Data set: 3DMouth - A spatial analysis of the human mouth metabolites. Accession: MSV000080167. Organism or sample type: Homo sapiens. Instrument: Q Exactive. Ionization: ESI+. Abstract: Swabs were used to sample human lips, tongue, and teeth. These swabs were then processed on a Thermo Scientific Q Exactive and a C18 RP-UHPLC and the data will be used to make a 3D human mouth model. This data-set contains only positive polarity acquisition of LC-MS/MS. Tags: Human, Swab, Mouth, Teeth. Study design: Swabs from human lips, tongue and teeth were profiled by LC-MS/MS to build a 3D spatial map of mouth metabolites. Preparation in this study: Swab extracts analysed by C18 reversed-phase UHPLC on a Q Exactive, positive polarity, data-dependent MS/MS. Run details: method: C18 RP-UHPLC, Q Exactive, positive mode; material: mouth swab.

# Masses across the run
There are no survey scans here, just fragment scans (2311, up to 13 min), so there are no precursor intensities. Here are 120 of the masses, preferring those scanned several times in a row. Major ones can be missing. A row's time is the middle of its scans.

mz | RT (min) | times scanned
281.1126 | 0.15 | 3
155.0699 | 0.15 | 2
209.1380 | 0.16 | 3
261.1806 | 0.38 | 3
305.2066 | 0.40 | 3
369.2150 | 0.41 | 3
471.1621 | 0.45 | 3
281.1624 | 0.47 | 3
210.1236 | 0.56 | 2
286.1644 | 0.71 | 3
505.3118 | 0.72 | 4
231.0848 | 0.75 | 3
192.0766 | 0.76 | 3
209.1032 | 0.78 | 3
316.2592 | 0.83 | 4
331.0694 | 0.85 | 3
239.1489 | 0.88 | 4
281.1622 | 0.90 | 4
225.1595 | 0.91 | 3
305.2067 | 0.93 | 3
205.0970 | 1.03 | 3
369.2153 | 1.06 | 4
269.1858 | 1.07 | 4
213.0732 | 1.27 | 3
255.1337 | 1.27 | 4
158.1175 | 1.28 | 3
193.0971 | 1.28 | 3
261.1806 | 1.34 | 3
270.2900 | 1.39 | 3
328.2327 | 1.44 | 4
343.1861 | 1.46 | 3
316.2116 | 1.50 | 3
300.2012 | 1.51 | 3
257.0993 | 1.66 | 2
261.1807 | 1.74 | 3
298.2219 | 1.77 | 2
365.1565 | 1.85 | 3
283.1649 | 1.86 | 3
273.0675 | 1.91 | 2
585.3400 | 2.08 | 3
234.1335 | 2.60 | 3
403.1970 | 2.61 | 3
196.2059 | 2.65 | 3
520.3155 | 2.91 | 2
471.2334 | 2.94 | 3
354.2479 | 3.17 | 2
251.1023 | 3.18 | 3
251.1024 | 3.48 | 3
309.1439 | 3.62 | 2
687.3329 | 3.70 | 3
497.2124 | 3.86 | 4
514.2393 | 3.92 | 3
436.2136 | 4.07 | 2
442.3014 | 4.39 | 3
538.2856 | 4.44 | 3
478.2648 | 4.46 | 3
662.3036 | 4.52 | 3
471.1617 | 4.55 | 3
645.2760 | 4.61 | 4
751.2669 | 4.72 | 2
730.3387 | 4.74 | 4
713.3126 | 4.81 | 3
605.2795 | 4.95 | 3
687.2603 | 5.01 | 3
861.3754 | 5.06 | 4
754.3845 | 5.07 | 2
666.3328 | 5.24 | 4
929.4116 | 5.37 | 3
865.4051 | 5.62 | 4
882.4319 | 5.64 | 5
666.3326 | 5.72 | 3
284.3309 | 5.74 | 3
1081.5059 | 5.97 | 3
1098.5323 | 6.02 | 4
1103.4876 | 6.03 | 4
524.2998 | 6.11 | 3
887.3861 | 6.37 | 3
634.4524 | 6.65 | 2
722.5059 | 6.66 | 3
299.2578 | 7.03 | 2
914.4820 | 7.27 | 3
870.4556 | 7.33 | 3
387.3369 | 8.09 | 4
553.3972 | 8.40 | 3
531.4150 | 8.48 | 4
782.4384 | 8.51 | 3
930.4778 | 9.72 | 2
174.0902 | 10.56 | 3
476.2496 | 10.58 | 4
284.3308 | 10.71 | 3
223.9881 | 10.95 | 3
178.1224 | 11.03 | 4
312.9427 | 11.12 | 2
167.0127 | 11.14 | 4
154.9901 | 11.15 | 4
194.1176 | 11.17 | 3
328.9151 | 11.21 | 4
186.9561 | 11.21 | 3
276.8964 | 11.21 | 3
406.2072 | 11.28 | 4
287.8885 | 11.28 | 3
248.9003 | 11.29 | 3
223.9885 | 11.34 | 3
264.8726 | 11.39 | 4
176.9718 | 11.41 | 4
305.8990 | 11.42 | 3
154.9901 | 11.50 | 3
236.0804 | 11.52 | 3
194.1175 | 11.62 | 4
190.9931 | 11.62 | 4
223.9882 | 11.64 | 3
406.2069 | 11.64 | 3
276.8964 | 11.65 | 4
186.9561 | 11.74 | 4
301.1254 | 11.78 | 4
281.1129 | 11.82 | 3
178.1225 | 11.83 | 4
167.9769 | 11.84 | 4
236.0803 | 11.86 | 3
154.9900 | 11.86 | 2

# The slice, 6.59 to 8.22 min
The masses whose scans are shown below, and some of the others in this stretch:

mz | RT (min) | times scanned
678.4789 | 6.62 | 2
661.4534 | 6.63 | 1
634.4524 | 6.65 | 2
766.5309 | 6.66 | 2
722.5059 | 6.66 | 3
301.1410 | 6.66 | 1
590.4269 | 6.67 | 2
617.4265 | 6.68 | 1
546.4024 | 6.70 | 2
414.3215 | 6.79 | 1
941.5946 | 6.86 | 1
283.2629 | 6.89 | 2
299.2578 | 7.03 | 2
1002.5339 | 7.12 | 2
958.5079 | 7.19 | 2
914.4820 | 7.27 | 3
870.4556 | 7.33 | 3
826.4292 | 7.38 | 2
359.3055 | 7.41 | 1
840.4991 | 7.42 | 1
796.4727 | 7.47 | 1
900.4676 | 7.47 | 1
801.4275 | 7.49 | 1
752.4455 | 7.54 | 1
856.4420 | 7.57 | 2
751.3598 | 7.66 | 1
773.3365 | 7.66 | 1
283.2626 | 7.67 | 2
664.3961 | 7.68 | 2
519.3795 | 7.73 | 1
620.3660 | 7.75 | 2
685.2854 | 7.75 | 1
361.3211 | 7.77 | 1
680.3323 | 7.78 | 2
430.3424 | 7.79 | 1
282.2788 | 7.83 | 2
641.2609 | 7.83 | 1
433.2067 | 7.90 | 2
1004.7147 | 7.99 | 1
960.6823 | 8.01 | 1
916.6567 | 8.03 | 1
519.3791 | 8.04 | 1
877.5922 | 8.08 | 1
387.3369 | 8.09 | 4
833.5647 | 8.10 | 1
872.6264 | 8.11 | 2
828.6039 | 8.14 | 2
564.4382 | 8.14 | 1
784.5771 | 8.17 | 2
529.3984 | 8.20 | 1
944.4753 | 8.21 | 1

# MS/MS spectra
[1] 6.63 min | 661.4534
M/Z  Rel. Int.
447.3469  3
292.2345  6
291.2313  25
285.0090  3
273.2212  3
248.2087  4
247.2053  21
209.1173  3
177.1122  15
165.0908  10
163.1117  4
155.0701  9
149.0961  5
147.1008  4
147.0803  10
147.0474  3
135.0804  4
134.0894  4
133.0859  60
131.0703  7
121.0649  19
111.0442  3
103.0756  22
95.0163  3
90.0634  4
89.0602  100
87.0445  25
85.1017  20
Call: Tentatively CCCCCCCCCc1ccc(OCCOCCOCCOCCOCCOCCOCCOCCOCCOCCO)cc1 or a related isomer (C35H64O11, [M+H]+). Estimated probability 0.52. Likely class: Phenol ethers.
Candidates for C35H64O11 [M+H]+, with the chance of each: CCCCCCCCCc1ccc(OCCOCCOCCOCCOCCOCCOCCOCCOCCOCCO)cc1, p=28%; CC(C)C(C)CC(C)(C)c1ccc(OCCOCCOCCOCCOCCOCCOCCOCCOCCOCCO)cc1, p=7%; CCCCCCC(C)(C)c1ccc(OCCOCCOCCOCCOCCOCCOCCOCCOCCOCCO)cc1, p=3%; CCC(C)CCC(CC)c1ccc(OCCOCCOCCOCCOCCOCCOCCOCCOCCOCCO)cc1, p=3%; CC(C)CCCCCCc1ccc(OCCOCCOCCOCCOCCOCCOCCOCCOCCOCCO)cc1, p=3%; other, p=56%
Annotated peaks: 85.1017 C6H13+; 87.0445 C4H7O2+; 89.0602 C4H9O2+; 103.0756 C5H11O2+; 121.0649 C8H9O+; 131.0703 C6H11O3+; 133.0859 C6H13O3+; 147.0803 C10H11O+; 149.0961 C10H13O+; 165.0908 C10H13O2+; 177.1122 C8H17O4+; 247.2053 C17H27O+; 291.2313 C19H31O2+

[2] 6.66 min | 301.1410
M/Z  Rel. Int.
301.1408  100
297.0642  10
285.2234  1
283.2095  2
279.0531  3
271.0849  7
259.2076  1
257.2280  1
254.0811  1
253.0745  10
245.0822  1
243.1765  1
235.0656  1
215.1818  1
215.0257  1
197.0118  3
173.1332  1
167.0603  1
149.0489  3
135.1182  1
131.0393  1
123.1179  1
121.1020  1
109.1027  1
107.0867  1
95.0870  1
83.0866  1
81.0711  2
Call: Likely metal adduct ion. Estimated probability 0.52.

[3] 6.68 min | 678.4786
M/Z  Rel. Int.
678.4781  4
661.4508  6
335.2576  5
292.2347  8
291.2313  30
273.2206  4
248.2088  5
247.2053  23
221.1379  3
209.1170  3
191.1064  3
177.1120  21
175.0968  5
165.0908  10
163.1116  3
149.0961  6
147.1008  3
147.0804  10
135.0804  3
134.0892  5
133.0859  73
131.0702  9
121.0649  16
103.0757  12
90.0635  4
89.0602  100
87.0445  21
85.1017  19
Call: Comes out with scan 1, and together they fit one molecule, C35H64O11, as [M+H]+ there and [M+NH4]+ here. Tentatively CCCCCCCCCc1ccc(OCCOCCOCCOCCOCCOCCOCCOCCOCCOCCO)cc1 or a related isomer (C35H64O11, [M+NH4]+). Estimated probability 0.52. Likely class: Phenol ethers.
Candidates for C35H64O11 [M+NH4]+, with the chance of each: CCCCCCCCCc1ccc(OCCOCCOCCOCCOCCOCCOCCOCCOCCOCCO)cc1, p=18%; CCCCCCC(C)(C)c1ccc(OCCOCCOCCOCCOCCOCCOCCOCCOCCOCCO)cc1, p=14%; CC(C)CC(C)CC(C)c1ccc(OCCOCCOCCOCCOCCOCCOCCOCCOCCOCCO)cc1, p=6%; other, p=62%
Annotated peaks: 85.1017 C6H13+; 87.0445 C4H7O2+; 89.0602 C4H9O2+; 103.0757 C5H11O2+; 121.0649 C8H9O+; 131.0702 C6H11O3+; 133.0859 C6H13O3+; 147.0804 C10H11O+; 149.0961 C10H13O+; 165.0908 C10H13O2+; 175.0968 C8H15O4+; 177.1120 C8H17O4+; 247.2053 C17H27O+; 291.2313 C19H31O2+; 335.2576 C21H35O3+; 661.4508 C35H65O11+ loss of NH3; 678.4781 C35H68NO11+ (precursor)

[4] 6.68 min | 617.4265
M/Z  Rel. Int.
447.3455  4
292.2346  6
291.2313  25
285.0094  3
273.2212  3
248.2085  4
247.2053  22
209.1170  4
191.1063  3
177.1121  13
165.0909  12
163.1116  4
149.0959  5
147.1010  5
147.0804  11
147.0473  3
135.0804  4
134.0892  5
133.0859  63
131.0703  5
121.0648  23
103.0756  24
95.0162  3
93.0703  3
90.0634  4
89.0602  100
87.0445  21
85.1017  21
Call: Tentatively Nonoxynol-9, CCCCCCCCCc1ccc(OCCOCCOCCOCCOCCOCCOCCOCCOCCO)cc1 or a related isomer (C33H60O10, [M+H]+). Estimated probability 0.65.
Annotated peaks: 85.1017 C6H13+; 87.0445 C4H7O2+; 89.0602 C4H9O2+; 103.0756 C5H11O2+; 121.0648 C8H9O+; 131.0703 C6H11O3+; 133.0859 C6H13O3+; 147.0804 C10H11O+; 147.1010 C7H15O3+; 149.0959 C10H13O+; 165.0909 C10H13O2+; 177.1121 C8H17O4+; 247.2053 C17H27O+; 291.2313 C19H31O2+

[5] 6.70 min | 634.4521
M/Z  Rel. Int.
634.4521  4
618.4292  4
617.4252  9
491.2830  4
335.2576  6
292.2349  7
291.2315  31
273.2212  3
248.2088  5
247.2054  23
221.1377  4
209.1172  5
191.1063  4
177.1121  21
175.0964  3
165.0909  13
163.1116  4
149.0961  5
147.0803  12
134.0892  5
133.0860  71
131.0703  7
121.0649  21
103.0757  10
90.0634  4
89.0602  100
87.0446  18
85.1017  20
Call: Elutes with scan 4, and the two masses fit one molecule, C33H60O10, as [M+H]+ there and [M+NH4]+ here. Level 2: Nonoxynol-9 | C33H60O10 | [M+NH4]+ | C(COCCOCCOc1ccc(CCCCCCCCC)cc1)OCCOCCOCCOCCOCCOCCO. (Phenol ethers).
Annotated peaks: 85.1017 C6H13+ from *CCCCCC; 87.0446 C4H7O2+; 89.0602 C4H9O2+ from *CCOCCO; 121.0649 C8H9O+; 131.0703 C6H11O3+; 133.0860 C6H13O3+ from *CCOCCOCCO; 147.0803 C10H11O+; 149.0961 C10H13O+; 163.1116 C11H15O+; 165.0909 C10H13O2+; 175.0964 C8H15O4+; 177.1121 C8H17O4+ from *CCOCCOCCOCCO; 191.1063 C12H15O2+; 209.1172 C12H17O3+; 221.1377 C10H21O5+ from *CCOCCOCCOCCOCCO; 247.2054 C17H27O+ from *CCOc1ccc(CCCCCCCCC)cc1; 273.2212 C19H29O+; 291.2315 C19H31O2+ from *CCOCCOc1ccc(CCCCCCCCC)cc1; 335.2576 C21H35O3+ from *CCOCCOCCOc1ccc(CCCCCCCCC)cc1; 491.2830 C24H43O10+ from *c1ccc(OCCOCCOCCOCCOCCOCCOCCOCCOCCO)cc1; 617.4252 C33H61O10+ loss of NH3; 634.4521 C33H64NO10+ (precursor)

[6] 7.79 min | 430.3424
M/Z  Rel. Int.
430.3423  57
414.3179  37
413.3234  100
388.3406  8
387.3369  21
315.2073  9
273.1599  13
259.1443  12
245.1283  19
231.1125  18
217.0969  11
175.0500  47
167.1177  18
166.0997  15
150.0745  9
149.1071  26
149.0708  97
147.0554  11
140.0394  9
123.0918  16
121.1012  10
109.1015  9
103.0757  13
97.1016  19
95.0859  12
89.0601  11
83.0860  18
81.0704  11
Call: C26H44N3O2+; most likely C26H43N3O2 as [M+H]+. No structure assigned. Estimated probability 0.77.
Annotated peaks: 81.0704 C6H9+; 83.0860 C6H11+; 95.0859 C7H11+; 97.1016 C7H13+; 103.0757 C5H11O2+; 109.1015 C8H13+; 121.1012 C9H13+; 123.0918 C7H11N2+; 147.0554 C8H7N2O+; 149.0708 C8H9N2O+; 149.1071 C9H13N2+; 166.0997 C10H14O2+•; 167.1177 C9H15N2O+; 175.0500 C9H7N2O2+; 217.0969 C12H13N2O2+; 231.1125 C13H15N2O2+ loss of C13H29N; 245.1283 C14H17N2O2+ loss of C12H27N; 259.1443 C15H19N2O2+ loss of C11H25N; 273.1599 C16H21N2O2+ loss of C10H23N; 315.2073 C19H27N2O2+ loss of C7H17N; 387.3369 C25H43N2O+ loss of HNCO; 430.3423 C26H44N3O2+ (precursor)

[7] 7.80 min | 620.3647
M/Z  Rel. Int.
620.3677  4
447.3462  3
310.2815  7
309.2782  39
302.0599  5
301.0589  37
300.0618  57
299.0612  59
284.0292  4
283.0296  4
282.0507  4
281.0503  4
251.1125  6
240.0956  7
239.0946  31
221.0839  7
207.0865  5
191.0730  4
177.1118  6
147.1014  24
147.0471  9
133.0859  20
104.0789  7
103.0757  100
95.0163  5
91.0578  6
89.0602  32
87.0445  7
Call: Best ion formula, uncertain: C30H54NO12+. This spectrum alone may not be enough to confirm it. Estimated probability 0.62.
Annotated peaks: 87.0445 C4H7O2+; 89.0602 C4H9O2+; 103.0757 C5H11O2+; 133.0859 C6H13O3+; 147.1014 C7H15O3+; 177.1118 C8H17O4+; 207.0865 C8H15O6+; 239.0946 C15H13NO2+•; 251.1125 C10H19O7+; 299.0612 C9H15O11+; 300.0618 C16H12O6+•; 301.0589 C15H11NO6+•; 309.2782 C20H37O2+; 620.3677 C30H54NO12+ (precursor)

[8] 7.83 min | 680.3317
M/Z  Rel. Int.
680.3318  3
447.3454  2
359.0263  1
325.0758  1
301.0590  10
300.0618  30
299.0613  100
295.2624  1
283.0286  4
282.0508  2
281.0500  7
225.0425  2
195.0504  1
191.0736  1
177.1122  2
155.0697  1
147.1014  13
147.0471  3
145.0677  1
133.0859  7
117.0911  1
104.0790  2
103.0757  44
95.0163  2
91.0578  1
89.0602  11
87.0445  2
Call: Likely siloxane background ion. Estimated probability 0.95.

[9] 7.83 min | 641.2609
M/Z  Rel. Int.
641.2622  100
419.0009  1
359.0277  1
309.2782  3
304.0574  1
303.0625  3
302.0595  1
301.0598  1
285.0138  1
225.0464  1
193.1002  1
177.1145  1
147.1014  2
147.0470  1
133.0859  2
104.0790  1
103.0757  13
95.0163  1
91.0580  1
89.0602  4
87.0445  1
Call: By mass alone: 89.0602 C4H9O2+, 87.0445 C4H7O2+. Possible markers: 89.0602 (polyethylene glycol unit). No confident formula. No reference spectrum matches.

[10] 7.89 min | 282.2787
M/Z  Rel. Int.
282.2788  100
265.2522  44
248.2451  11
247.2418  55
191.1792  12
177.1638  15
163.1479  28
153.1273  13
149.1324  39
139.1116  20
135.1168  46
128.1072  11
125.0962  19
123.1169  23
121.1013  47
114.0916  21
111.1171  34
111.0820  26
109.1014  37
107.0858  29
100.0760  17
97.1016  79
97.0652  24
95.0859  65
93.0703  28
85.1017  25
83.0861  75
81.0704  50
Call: Tentatively the lipid FA 18:1 amide (C18H35NO, [M+H]+). Estimated probability 0.52.
Annotated peaks: 81.0704 C6H9+; 83.0861 C6H11+ loss of C12H25NO; 85.1017 C6H13+ loss of C12H23NO; 93.0703 C7H9+; 95.0859 C7H11+ loss of C11H25NO; 97.0652 C6H9O+ loss of C12H27N; 97.1016 C7H13+ loss of C11H23NO; 100.0760 C5H10NO+ loss of C13H26; 107.0858 C8H11+; 109.1014 C8H13+ loss of C10H23NO; 111.1171 C8H15+ loss of C10H21NO; 114.0916 C6H12NO+ loss of C12H24; 121.1013 C9H13+; 123.1169 C9H15+ loss of C9H21NO; 125.0962 C8H13O+ loss of C10H23N; 128.1072 C7H14NO+ loss of C11H22; 135.1168 C10H15+; 139.1116 C9H15O+ loss of C9H21N; 149.1324 C11H17+; 153.1273 C10H17O+ loss of C8H19N; 247.2418 C18H31+ loss of H2O + NH3; 265.2522 C18H33O+ loss of NH3; 282.2788 C18H36NO+ (precursor)

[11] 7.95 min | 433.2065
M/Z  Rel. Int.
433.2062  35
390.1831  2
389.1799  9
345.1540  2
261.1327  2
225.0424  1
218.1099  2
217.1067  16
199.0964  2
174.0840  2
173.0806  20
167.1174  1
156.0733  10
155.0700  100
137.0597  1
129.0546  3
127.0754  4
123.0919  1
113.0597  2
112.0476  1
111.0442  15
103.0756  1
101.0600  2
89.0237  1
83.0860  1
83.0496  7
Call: Tentatively 1,4,7,14,17,20-hexaoxacyclohexacosane-8,13,21,26-tetrone, O=C1CCCCC(=O)OCCOCCOC(=O)CCCCC(=O)OCCOCCO1 (C20H32O10, [M+H]+). Estimated probability 0.67. Likely class: Carboxylic acids and derivatives.
Candidates for C20H32O10 [M+H]+, with the chance of each: 1,4,7,14,17,20-hexaoxacyclohexacosane-8,13,21,26-tetrone, O=C1CCCCC(=O)OCCOCCOC(=O)CCCCC(=O)OCCOCCO1, p=67%; other, p=33%
Annotated peaks: 83.0496 C5H7O+; 111.0442 C6H7O2+; 127.0754 C7H11O2+; 173.0806 C8H13O4+; 217.1067 C10H17O5+; 389.1799 C18H29O9+ loss of C2H4O; 433.2062 C20H33O10+ (precursor)

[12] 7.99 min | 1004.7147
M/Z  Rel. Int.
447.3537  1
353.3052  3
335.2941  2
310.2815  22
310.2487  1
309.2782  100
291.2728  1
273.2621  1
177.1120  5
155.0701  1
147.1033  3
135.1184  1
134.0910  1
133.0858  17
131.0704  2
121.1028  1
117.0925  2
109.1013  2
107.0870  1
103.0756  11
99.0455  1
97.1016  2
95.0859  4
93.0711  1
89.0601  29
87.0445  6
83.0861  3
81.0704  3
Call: By mass alone: 89.0601 C4H9O2+, 87.0445 C4H7O2+. Possible markers: 89.0601 (polyethylene glycol unit). No confident formula. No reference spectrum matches.

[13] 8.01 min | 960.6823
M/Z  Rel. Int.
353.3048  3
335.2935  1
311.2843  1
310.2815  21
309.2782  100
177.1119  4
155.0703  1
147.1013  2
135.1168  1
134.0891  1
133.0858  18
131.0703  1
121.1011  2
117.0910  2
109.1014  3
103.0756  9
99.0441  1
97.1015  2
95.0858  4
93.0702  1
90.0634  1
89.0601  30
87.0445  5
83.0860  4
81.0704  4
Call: By mass alone: 89.0601 C4H9O2+, 87.0445 C4H7O2+. Possible markers: 89.0601 (polyethylene glycol unit). No confident formula. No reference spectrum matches.

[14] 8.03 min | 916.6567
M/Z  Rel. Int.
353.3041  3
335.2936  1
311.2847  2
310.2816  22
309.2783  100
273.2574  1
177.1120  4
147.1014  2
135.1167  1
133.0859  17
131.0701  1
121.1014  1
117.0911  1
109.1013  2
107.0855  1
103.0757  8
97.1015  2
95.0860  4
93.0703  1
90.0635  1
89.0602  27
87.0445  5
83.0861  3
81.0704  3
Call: Likely CCCCCCCCC=CCCCCCCCC(=O)OCCOCCOCCOCCOCCOCCOCCOCCOCCOCCOCCOCCOCCOCCO or a close isomer (C46H90O16, [M+NH4]+). Estimated probability 0.73.
Annotated peaks: 87.0445 C4H7O2+; 89.0602 C4H9O2+; 103.0757 C5H11O2+; 133.0859 C6H13O3+; 177.1120 C8H17O4+; 309.2783 C20H37O2+

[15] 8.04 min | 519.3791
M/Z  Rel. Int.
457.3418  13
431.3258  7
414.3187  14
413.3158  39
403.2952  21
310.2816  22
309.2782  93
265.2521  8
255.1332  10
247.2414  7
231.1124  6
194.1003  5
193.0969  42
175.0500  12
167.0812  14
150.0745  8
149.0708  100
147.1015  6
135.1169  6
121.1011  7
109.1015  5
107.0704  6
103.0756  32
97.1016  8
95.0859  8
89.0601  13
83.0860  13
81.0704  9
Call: By mass alone: 135.1169 C10H15+, 121.1011 C9H13+, 109.1015 C8H13+, 107.0704 C4H11O3+, 97.1016 C7H13+, 95.0859 C7H11+, 89.0601 C4H9O2+, 83.0860 C6H11+, 81.0704 C6H9+. Ranked ion formulas (unconfirmed): C30H51N2O5+, score 0.43. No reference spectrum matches.

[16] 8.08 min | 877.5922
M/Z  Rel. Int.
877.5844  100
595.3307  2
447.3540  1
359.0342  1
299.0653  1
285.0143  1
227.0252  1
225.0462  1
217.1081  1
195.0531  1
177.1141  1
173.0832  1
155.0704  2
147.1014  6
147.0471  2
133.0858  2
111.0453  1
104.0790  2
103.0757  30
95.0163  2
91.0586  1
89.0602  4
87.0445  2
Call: C44H86NaO15+; most likely C44H86O15 as [M+Na]+. No structure assigned. This ion alone may not settle the call. Estimated probability 0.81.
Annotated peaks: 87.0445 C4H7O2+; 89.0602 C4H9O2+; 103.0757 C5H11O2+; 133.0858 C6H13O3+; 147.1014 C7H15O3+; 877.5844 C44H86NaO15+ (precursor)

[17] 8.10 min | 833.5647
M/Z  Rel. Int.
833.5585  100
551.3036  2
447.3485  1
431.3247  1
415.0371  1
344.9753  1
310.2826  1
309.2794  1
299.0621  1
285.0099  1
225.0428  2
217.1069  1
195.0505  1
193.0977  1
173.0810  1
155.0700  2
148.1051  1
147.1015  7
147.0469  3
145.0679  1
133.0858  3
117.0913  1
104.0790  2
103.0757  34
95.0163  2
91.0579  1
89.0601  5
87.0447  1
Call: Tentatively CCCCCCCCC=CCCCCCCCC(=O)OCCOCCOCCOCCOCCOCCOCCOCCOCCOCCOCCOCCO or a related isomer (C42H82O14, [M+Na]+). This ion alone may not settle the call. Estimated probability 0.59.
Annotated peaks: 87.0447 C4H7O2+; 89.0601 C4H9O2+; 103.0757 C5H11O2+; 133.0858 C6H13O3+; 147.1015 C7H15O3+; 833.5585 C42H82NaO14+ (precursor)

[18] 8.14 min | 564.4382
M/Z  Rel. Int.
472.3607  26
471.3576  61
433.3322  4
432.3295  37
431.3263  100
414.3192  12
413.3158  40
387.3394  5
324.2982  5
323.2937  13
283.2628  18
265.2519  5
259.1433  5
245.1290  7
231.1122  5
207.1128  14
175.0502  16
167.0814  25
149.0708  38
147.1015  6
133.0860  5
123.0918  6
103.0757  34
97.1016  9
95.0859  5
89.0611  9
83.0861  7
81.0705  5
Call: Best ion formula, uncertain: C32H58N3O5+. This ion alone may not settle the call. Estimated probability 0.75.
Annotated peaks: 81.0705 C6H9+; 83.0861 C6H11+; 95.0859 C7H11+; 97.1016 C7H13+; 103.0757 C5H11O2+; 123.0918 C7H11N2+; 147.1015 C7H15O3+; 149.0708 C8H9N2O+; 167.0814 C8H11N2O2+; 175.0502 C9H7N2O2+; 207.1128 C11H15N2O2+; 231.1122 C13H15N2O2+; 245.1290 C14H17N2O2+; 259.1433 C15H19N2O2+; 283.2628 C18H35O2+; 387.3394 C25H43N2O+ loss of C7H15NO4; 431.3263 C26H43N2O3+ loss of C6H15NO2; 471.3576 C29H47N2O3+

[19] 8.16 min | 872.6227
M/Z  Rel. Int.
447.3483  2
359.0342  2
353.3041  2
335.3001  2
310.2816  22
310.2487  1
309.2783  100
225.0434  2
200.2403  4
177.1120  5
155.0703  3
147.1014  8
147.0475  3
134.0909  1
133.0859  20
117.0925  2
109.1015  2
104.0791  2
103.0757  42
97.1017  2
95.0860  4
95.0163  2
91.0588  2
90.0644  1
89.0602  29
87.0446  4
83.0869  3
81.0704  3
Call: C44H90NO15+; most likely C44H86O15 as [M+NH4]+. No structure assigned. Estimated probability 0.82.
Candidates for C44H86O15 [M+NH4]+, with the chance of each: CCCCCCCCC=CCCCCCCCC(=O)OCCOCCOCCOCCOCCOCCOCCOCCOCCOCCOCCOCCOCCO (in silico), p=21%; other, p=79%
Annotated peaks: 87.0446 C4H7O2+; 89.0602 C4H9O2+; 103.0757 C5H11O2+; 133.0859 C6H13O3+; 147.1014 C7H15O3+; 177.1120 C8H17O4+; 309.2783 C20H37O2+

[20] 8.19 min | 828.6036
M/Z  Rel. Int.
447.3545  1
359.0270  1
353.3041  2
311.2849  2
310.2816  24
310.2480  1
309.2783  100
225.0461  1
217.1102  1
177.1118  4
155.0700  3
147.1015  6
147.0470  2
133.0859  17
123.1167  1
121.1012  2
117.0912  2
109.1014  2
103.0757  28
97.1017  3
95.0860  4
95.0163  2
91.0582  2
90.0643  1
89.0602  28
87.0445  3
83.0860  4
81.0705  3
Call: Elutes with scan 17, and the two masses fit one molecule, C42H82O14, as [M+Na]+ there and [M+NH4]+ here. Tentatively CCCCCCCCC=CCCCCCCCC(=O)OCCOCCOCCOCCOCCOCCOCCOCCOCCOCCOCCOCCO or a related isomer (C42H82O14, [M+NH4]+). Estimated probability 0.66.
Annotated peaks: 89.0602 C4H9O2+; 103.0757 C5H11O2+; 133.0859 C6H13O3+; 147.1015 C7H15O3+; 177.1118 C8H17O4+; 309.2783 C20H37O2+

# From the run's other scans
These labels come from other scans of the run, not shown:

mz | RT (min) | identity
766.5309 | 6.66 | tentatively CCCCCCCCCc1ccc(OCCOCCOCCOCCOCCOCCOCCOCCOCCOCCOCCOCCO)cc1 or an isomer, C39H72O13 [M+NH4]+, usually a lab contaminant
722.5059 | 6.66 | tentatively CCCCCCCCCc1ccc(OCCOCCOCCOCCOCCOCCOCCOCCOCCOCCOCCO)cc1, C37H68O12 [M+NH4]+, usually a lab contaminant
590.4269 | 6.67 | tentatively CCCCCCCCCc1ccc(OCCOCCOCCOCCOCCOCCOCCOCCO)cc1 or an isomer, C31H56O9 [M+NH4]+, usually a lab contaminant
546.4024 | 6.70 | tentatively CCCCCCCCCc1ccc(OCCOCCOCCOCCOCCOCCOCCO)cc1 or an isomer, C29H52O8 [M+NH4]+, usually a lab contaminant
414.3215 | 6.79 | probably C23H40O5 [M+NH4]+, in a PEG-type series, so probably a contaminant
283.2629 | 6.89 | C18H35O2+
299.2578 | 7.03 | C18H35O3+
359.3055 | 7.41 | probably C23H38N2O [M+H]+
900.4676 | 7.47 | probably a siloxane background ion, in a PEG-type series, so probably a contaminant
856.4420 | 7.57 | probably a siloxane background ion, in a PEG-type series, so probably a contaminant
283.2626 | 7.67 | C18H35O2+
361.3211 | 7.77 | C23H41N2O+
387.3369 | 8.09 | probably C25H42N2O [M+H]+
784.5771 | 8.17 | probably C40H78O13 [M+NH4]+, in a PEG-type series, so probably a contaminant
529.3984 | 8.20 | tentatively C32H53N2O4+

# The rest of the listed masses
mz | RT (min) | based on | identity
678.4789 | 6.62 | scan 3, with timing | probably [M+NH4]+ of the molecule that gives 661.4534 (C35H64O11), usually a lab contaminant
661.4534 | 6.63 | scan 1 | tentatively CCCCCCCCCc1ccc(OCCOCCOCCOCCOCCOCCOCCOCCOCCOCCO)cc1 or an isomer, C35H64O11 [M+H]+, usually a lab contaminant
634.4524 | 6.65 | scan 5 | putatively Nonoxynol-9, C33H60O10 [M+NH4]+, usually a lab contaminant
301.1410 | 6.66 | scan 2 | probably a metal adduct ion
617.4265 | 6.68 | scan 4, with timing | probably [M+H]+ of the molecule that gives 634.4524 (putatively Nonoxynol-9), usually a lab contaminant
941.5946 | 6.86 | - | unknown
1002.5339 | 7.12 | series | likely a PEG-type polymer or detergent, in a series with steps of C2H4O
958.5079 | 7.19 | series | likely a PEG-type polymer or detergent, in a series with steps of C2H4O
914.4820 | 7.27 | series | likely a PEG-type polymer or detergent, in a series with steps of C2H4O
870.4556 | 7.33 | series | likely a PEG-type polymer or detergent, in a series with steps of C2H4O
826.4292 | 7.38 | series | likely a PEG-type polymer or detergent, in a series with steps of C2H4O
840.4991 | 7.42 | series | likely a PEG-type polymer or detergent, in a series with steps of C2H4O
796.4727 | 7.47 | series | likely a PEG-type polymer or detergent, in a series with steps of C2H4O
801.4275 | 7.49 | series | likely a PEG-type polymer or detergent, in a series with steps of C2H4O
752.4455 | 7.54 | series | likely a PEG-type polymer or detergent, in a series with steps of C2H4O
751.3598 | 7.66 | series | likely a PEG-type polymer or detergent, in a series with steps of C2H4O
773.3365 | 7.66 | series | likely a PEG-type polymer or detergent, in a series with steps of C2H4O
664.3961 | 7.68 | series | likely a PEG-type polymer or detergent, in a series with steps of C2H4O
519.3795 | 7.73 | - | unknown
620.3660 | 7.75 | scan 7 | tentatively C30H54NO12+, in a PEG-type series, so probably a contaminant
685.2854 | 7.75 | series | likely a PEG-type polymer or detergent, in a series with steps of C2H4O
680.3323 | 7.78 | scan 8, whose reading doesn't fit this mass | likely a PEG-type polymer or detergent, in a series with steps of C2H4O
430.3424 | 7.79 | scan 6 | probably C26H43N3O2 [M+H]+
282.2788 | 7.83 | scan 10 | tentatively FA 18:1 amide, C18H35NO [M+H]+, usually a lab contaminant
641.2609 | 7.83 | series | likely a PEG-type polymer or detergent, in a series with steps of C2H4O
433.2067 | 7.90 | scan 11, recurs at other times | tentatively 1,4,7,14,17,20-hexaoxacyclohexacosane-8,13,21,26-tetrone, C20H32O10 [M+H]+, usually a lab contaminant (perhaps background, or a peak's tail)
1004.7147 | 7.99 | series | likely a PEG-type polymer or detergent, in a series with steps of C2H4O
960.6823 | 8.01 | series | likely a PEG-type polymer or detergent, in a series with steps of C2H4O
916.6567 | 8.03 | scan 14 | likely CCCCCCCCC=CCCCCCCCC(=O)OCCOCCOCCOCCOCCOCCOCCOCCOCCOCCOCCOCCOCCOCCO or an isomer, C46H90O16 [M+NH4]+, usually a lab contaminant
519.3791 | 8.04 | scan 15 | unknown
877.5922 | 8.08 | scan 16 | probably C44H86O15 [M+Na]+
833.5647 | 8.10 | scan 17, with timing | probably [M+Na]+ of the molecule that gives 828.6039 (C42H82O14), usually a lab contaminant
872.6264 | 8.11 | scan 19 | probably C44H86O15 [M+NH4]+, in a PEG-type series, so probably a contaminant
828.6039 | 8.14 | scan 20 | tentatively CCCCCCCCC=CCCCCCCCC(=O)OCCOCCOCCOCCOCCOCCOCCOCCOCCOCCOCCOCCO or an isomer, C42H82O14 [M+NH4]+, usually a lab contaminant
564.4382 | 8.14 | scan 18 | tentatively C32H58N3O5+
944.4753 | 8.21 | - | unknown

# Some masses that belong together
- At 6.63 min, 2 masses probably come from one molecule, tentatively CCCCCCCCCc1ccc(OCCOCCOCCOCCOCCOCCOCCOCCOCCOCCO)cc1 or an isomer (C35H64O11), usually a lab contaminant: 661.4534 [M+H]+ and 678.4789 [M+NH4]+.
- At 6.65 min, 2 masses probably come from one molecule, putatively Nonoxynol-9 (C33H60O10), usually a lab contaminant: 634.4524 [M+NH4]+ and 617.4265 [M+H]+.
- At 8.14 min, 2 masses probably come from one molecule, tentatively CCCCCCCCC=CCCCCCCCC(=O)OCCOCCOCCOCCOCCOCCOCCOCCOCCOCCOCCOCCO or an isomer (C42H82O14), usually a lab contaminant: 828.6039 [M+NH4]+ and 833.5647 [M+Na]+.